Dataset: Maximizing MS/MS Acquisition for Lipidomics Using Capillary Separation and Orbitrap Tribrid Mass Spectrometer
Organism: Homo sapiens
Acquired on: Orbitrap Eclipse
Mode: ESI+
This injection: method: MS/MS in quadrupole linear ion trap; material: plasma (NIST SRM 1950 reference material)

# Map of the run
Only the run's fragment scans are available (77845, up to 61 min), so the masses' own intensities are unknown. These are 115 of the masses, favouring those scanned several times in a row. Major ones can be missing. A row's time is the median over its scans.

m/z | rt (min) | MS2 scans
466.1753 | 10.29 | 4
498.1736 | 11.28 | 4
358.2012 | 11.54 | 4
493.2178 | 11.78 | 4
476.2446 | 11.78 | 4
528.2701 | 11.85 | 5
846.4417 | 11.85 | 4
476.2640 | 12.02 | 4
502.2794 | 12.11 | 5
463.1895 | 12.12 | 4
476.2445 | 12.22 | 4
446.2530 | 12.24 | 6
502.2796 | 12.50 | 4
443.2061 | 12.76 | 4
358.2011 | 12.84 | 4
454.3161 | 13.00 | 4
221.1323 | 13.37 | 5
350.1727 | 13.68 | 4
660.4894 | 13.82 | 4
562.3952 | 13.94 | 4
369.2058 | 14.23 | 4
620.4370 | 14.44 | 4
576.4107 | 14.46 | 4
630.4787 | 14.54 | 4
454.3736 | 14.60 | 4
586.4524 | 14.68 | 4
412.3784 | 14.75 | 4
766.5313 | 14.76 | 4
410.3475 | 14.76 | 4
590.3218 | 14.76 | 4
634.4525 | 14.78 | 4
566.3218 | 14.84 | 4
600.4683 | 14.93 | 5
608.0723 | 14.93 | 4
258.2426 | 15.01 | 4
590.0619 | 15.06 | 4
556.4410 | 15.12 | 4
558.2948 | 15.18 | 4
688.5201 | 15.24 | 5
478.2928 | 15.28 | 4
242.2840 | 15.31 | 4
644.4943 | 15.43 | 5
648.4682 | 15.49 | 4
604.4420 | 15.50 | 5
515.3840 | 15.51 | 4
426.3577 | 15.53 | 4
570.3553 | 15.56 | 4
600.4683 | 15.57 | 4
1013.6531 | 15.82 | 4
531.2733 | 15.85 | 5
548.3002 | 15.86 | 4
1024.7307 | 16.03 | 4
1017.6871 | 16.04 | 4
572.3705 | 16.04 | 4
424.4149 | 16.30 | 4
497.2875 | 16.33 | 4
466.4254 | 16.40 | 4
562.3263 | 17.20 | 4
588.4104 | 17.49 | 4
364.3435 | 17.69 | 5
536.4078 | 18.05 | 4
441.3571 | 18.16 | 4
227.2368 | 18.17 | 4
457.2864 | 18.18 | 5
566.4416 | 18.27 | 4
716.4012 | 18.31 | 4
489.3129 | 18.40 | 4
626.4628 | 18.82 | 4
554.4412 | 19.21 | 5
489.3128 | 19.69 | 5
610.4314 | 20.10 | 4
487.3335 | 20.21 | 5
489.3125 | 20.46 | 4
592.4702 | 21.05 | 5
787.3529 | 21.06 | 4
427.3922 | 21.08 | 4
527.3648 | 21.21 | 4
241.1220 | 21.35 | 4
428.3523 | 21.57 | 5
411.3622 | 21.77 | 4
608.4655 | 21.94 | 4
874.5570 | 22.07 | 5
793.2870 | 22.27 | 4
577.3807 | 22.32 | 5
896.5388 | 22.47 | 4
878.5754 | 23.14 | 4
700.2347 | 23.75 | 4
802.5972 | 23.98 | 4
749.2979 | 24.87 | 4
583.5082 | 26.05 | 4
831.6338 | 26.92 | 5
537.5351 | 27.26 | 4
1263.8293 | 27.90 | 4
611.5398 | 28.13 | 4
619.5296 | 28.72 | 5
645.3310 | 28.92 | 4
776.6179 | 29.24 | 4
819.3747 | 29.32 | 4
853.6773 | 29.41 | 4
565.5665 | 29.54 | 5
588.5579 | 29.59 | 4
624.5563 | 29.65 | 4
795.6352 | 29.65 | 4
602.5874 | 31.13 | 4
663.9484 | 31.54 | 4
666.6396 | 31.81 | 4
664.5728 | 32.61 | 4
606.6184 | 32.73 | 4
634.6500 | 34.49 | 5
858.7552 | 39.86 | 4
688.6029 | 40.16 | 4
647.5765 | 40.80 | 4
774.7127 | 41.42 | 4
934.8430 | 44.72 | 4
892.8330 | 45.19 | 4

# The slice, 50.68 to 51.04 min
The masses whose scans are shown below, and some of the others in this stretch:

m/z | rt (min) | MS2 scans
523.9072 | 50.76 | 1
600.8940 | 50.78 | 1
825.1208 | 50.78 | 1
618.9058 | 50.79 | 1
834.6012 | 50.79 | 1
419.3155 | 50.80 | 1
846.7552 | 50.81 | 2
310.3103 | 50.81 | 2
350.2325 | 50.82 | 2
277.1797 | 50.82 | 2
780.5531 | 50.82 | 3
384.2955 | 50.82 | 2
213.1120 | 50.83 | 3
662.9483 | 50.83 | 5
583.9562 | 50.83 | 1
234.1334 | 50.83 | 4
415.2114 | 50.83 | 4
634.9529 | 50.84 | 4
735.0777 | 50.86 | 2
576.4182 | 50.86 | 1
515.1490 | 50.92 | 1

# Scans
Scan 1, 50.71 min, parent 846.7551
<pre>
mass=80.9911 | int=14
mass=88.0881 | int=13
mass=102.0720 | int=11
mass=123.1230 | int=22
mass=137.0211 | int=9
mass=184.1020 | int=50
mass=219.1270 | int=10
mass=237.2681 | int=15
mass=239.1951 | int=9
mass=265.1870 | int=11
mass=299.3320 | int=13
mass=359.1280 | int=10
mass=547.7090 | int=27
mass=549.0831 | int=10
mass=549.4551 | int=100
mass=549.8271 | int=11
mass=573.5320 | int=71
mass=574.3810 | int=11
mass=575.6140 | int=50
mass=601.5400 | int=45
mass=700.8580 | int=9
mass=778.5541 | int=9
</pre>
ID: Tentative composition C53H100NO6+.

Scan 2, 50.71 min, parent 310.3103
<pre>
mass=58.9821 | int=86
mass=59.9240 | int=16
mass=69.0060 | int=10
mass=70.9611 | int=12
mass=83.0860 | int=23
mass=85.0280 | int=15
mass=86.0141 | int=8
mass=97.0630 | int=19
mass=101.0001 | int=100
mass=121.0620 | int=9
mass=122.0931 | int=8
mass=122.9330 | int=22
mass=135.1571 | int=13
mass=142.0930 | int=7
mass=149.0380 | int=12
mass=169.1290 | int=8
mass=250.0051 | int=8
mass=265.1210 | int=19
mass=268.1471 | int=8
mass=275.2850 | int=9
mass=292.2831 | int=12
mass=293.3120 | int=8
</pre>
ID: No formula scored well. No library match.

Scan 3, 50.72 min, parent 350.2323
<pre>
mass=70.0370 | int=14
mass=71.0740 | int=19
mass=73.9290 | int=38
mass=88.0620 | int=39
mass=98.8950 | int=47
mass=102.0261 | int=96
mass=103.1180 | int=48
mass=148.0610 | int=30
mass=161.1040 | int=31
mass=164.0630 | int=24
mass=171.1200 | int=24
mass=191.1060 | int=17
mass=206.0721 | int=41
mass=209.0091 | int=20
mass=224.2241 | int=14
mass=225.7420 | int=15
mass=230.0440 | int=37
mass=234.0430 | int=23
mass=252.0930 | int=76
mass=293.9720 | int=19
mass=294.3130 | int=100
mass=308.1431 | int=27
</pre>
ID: Tentative composition C20H32NO4+. Much of the strong signal is not assigned to this ion.

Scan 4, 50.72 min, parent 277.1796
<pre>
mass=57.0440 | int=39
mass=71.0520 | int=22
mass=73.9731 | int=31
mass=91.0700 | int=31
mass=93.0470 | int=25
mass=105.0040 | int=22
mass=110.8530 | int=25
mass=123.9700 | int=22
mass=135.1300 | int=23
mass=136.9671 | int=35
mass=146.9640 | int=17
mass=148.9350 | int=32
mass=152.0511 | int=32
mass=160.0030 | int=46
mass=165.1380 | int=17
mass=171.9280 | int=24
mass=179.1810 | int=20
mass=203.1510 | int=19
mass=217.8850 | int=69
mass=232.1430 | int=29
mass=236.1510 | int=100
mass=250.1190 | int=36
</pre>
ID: No formula scored well. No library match.

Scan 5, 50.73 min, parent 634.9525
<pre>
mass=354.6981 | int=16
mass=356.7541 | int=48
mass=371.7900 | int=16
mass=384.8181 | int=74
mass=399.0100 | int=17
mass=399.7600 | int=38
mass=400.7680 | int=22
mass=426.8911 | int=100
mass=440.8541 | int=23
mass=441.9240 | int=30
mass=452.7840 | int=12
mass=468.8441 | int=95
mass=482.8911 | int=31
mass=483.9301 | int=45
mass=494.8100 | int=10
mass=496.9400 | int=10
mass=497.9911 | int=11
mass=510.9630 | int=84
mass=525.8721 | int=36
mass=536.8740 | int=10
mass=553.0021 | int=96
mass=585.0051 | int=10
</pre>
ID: Likely inorganic or metal-containing ion. (p = 0.65)

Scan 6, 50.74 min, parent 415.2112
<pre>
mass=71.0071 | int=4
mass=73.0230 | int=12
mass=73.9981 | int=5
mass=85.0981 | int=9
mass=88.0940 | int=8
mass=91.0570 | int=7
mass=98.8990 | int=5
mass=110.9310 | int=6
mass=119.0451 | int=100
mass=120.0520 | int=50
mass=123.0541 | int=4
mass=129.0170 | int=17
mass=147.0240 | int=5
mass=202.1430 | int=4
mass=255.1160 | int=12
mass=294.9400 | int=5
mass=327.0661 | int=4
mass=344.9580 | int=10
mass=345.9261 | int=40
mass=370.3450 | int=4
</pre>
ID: Tentative composition C24H31O6+. A better scan would help confirm this. Much of the strong signal is not assigned to this ion.

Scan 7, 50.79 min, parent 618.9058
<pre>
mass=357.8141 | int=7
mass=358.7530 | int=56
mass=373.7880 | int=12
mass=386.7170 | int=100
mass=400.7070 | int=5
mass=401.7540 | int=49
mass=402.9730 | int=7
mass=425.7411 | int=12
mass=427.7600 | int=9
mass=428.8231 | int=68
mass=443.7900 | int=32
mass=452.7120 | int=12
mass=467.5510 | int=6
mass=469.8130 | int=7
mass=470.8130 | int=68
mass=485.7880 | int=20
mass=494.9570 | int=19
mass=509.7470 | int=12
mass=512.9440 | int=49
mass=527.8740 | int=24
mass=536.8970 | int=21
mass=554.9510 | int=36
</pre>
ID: Likely inorganic or metal-containing ion. (p = 0.65)

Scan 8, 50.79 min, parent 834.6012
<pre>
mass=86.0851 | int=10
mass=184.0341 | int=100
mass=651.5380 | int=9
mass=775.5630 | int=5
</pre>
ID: Composition C48H85NO8P+; not identified further. A better scan would help confirm this.

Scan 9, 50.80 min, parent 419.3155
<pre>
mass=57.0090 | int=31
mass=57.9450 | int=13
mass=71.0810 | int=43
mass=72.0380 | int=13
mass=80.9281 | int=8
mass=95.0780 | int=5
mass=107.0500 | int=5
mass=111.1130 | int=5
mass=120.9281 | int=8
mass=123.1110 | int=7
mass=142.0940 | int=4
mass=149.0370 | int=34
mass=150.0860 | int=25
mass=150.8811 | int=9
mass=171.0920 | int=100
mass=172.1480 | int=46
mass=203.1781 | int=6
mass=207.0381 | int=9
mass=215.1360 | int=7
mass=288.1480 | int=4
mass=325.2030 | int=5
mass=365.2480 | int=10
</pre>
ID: Tentative composition C26H43O4+. Much of the strong signal is not assigned to this ion.

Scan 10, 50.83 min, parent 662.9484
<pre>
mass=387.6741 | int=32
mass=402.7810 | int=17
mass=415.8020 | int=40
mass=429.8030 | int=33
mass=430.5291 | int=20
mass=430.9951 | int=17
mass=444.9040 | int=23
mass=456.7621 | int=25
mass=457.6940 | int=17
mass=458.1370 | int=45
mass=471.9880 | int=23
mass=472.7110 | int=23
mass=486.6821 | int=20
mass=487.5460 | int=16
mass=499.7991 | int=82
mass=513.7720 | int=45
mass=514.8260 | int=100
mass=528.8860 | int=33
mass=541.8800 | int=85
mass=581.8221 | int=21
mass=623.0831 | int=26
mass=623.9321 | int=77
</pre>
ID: Likely inorganic or metal-containing ion. (p = 0.65)

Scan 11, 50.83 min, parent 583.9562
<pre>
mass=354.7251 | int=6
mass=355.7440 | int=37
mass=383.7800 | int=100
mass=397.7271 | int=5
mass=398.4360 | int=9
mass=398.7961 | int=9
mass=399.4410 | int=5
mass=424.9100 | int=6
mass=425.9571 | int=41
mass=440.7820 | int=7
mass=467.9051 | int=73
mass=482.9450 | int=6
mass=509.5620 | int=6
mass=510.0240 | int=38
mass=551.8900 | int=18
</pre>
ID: Likely inorganic or metal-containing ion. (p = 0.65)

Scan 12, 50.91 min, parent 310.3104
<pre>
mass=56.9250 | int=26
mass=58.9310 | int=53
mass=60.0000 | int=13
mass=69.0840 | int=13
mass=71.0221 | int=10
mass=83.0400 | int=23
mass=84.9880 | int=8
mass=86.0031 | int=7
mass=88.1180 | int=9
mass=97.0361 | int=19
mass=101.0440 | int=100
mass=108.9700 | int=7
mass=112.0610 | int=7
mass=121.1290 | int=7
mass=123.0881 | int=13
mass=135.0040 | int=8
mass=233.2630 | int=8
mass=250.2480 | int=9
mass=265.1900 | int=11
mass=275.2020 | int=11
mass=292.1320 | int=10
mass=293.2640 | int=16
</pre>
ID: Tentative composition C20H40NO+. Much of the strong signal is not assigned to this ion.

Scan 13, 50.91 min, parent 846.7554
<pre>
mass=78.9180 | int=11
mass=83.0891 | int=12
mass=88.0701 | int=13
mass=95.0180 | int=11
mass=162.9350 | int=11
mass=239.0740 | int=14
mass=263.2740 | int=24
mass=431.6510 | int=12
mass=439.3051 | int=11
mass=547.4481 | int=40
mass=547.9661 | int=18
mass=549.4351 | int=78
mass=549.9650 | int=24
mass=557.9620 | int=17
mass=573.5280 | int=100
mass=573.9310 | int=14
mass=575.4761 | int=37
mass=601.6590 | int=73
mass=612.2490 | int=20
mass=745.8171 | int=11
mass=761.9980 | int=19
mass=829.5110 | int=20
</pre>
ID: Tentative composition C53H100NO6+.

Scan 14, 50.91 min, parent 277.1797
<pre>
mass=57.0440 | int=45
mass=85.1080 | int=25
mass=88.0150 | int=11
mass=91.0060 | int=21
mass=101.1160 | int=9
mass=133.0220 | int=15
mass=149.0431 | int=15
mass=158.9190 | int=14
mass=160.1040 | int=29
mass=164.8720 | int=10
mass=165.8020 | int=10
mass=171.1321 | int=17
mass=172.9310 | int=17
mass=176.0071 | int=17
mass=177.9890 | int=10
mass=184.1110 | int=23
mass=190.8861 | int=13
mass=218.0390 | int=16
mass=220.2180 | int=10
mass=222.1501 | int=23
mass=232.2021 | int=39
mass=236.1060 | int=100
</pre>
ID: No formula scored well. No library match.

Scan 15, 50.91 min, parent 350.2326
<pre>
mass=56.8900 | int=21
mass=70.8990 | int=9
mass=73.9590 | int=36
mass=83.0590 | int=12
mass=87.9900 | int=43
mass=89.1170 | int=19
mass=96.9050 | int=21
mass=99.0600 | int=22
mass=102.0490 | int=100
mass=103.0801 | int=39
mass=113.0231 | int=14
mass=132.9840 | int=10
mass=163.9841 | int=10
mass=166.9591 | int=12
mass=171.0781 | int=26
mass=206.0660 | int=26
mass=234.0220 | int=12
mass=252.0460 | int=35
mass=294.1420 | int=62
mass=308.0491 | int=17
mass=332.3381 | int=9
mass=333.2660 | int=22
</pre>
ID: Tentative composition C20H32NO4+. Much of the strong signal is not assigned to this ion.

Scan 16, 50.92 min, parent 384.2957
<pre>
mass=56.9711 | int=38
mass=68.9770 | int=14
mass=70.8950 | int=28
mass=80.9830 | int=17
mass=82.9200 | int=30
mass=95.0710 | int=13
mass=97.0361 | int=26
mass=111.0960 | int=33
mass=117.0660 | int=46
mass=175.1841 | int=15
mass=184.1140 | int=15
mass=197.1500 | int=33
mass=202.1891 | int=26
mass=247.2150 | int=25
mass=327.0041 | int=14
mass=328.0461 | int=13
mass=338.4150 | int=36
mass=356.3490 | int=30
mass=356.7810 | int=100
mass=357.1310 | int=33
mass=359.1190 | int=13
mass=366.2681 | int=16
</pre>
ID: No formula scored well. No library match.

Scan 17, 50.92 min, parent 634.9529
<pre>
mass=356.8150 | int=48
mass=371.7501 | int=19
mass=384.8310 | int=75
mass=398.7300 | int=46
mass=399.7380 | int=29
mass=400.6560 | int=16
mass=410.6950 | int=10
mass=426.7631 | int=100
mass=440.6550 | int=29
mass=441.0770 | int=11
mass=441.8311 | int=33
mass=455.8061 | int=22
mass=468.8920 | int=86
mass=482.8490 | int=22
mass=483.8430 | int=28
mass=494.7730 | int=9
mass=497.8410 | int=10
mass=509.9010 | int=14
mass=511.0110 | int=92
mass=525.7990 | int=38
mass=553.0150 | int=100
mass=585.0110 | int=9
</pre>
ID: Likely inorganic or metal-containing ion. (p = 0.65)

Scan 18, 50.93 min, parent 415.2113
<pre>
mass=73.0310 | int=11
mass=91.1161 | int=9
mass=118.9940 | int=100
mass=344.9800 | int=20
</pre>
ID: Tentative composition C24H31O6+. A better scan would help confirm this. Much of the strong signal is not assigned to this ion.

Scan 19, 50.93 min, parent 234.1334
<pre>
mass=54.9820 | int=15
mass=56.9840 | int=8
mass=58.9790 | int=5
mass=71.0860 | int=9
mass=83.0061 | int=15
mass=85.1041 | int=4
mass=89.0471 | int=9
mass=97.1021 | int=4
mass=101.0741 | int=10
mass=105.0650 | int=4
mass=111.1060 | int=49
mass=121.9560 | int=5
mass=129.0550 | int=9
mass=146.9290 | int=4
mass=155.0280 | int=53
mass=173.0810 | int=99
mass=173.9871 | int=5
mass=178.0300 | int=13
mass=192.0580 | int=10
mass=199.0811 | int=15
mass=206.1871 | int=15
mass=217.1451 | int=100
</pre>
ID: Tentative composition C10H20NO5+. Much of the strong signal is not assigned to this ion.

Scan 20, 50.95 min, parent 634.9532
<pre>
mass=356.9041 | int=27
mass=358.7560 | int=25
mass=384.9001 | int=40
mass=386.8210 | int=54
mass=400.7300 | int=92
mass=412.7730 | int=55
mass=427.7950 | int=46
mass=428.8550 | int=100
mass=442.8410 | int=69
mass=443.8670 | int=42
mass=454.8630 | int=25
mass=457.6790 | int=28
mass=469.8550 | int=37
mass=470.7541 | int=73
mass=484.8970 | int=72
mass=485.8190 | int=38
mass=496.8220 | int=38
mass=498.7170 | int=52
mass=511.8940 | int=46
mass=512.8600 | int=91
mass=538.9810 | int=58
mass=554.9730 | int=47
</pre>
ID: Likely inorganic or metal-containing ion. (p = 0.65)

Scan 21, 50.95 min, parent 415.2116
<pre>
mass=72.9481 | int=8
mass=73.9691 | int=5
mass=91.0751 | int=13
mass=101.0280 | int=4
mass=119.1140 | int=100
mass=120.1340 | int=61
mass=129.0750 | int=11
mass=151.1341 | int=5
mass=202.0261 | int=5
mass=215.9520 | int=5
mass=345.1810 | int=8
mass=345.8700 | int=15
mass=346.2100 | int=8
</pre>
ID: Tentative composition C24H31O6+. A better scan would help confirm this. Much of the strong signal is not assigned to this ion.

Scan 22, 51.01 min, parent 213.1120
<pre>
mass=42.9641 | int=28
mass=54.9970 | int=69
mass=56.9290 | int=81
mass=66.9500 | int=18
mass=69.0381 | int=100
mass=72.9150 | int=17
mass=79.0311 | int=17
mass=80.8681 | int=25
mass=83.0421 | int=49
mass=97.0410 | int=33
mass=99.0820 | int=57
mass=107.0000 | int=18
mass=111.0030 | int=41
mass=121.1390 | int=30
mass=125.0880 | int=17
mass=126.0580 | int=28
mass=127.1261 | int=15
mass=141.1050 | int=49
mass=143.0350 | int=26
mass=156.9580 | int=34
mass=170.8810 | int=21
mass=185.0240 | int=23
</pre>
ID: No formula scored well. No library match.

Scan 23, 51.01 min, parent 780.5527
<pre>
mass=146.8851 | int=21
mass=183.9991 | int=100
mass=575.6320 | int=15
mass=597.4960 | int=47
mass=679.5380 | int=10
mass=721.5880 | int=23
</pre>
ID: Likely the lipid PC 36:5 (C44H79NO8P, [M]+). (p = 0.74).
Fragment ions:
  679.5380 C41H76O5P+
  183.9991 C3H7NO6P+

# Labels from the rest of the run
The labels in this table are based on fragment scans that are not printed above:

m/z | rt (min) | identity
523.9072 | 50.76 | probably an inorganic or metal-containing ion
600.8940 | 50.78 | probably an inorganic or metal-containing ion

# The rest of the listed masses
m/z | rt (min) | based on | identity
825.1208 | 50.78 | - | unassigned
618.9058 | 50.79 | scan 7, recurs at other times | probably an inorganic or metal-containing ion (perhaps background, or a peak's tail)
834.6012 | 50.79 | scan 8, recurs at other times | probably C48H85NO8P+ (perhaps background, or a peak's tail)
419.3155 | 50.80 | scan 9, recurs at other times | tentatively C26H43O4+ (the spectrum may be mixed) (perhaps background, or a peak's tail)
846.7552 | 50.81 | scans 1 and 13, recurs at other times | tentatively C53H100NO6+ (perhaps background, or a peak's tail)
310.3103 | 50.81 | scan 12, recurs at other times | tentatively C20H40NO+ (the spectrum may be mixed) (perhaps background, or a peak's tail)
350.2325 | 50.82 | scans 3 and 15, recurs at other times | tentatively C20H32NO4+ (the spectrum may be mixed) (perhaps background, or a peak's tail)
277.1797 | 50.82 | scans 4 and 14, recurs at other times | unassigned (perhaps background, or a peak's tail)
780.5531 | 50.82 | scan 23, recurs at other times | likely PC 36:5, C44H79NO8P [M]+ (perhaps background, or a peak's tail)
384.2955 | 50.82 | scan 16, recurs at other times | unassigned (perhaps background, or a peak's tail)
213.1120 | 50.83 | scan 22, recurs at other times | unassigned (perhaps background, or a peak's tail)
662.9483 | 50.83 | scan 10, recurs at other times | probably an inorganic or metal-containing ion (perhaps background, or a peak's tail)
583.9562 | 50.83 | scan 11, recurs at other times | probably an inorganic or metal-containing ion (perhaps background, or a peak's tail)
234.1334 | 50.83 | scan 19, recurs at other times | tentatively C10H20NO5+ (the spectrum may be mixed) (perhaps background, or a peak's tail)
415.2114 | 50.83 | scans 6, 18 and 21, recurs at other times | tentatively C24H31O6+ (the spectrum may be mixed) (perhaps background, or a peak's tail)
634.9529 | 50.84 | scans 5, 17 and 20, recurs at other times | probably an inorganic or metal-containing ion (perhaps background, or a peak's tail)
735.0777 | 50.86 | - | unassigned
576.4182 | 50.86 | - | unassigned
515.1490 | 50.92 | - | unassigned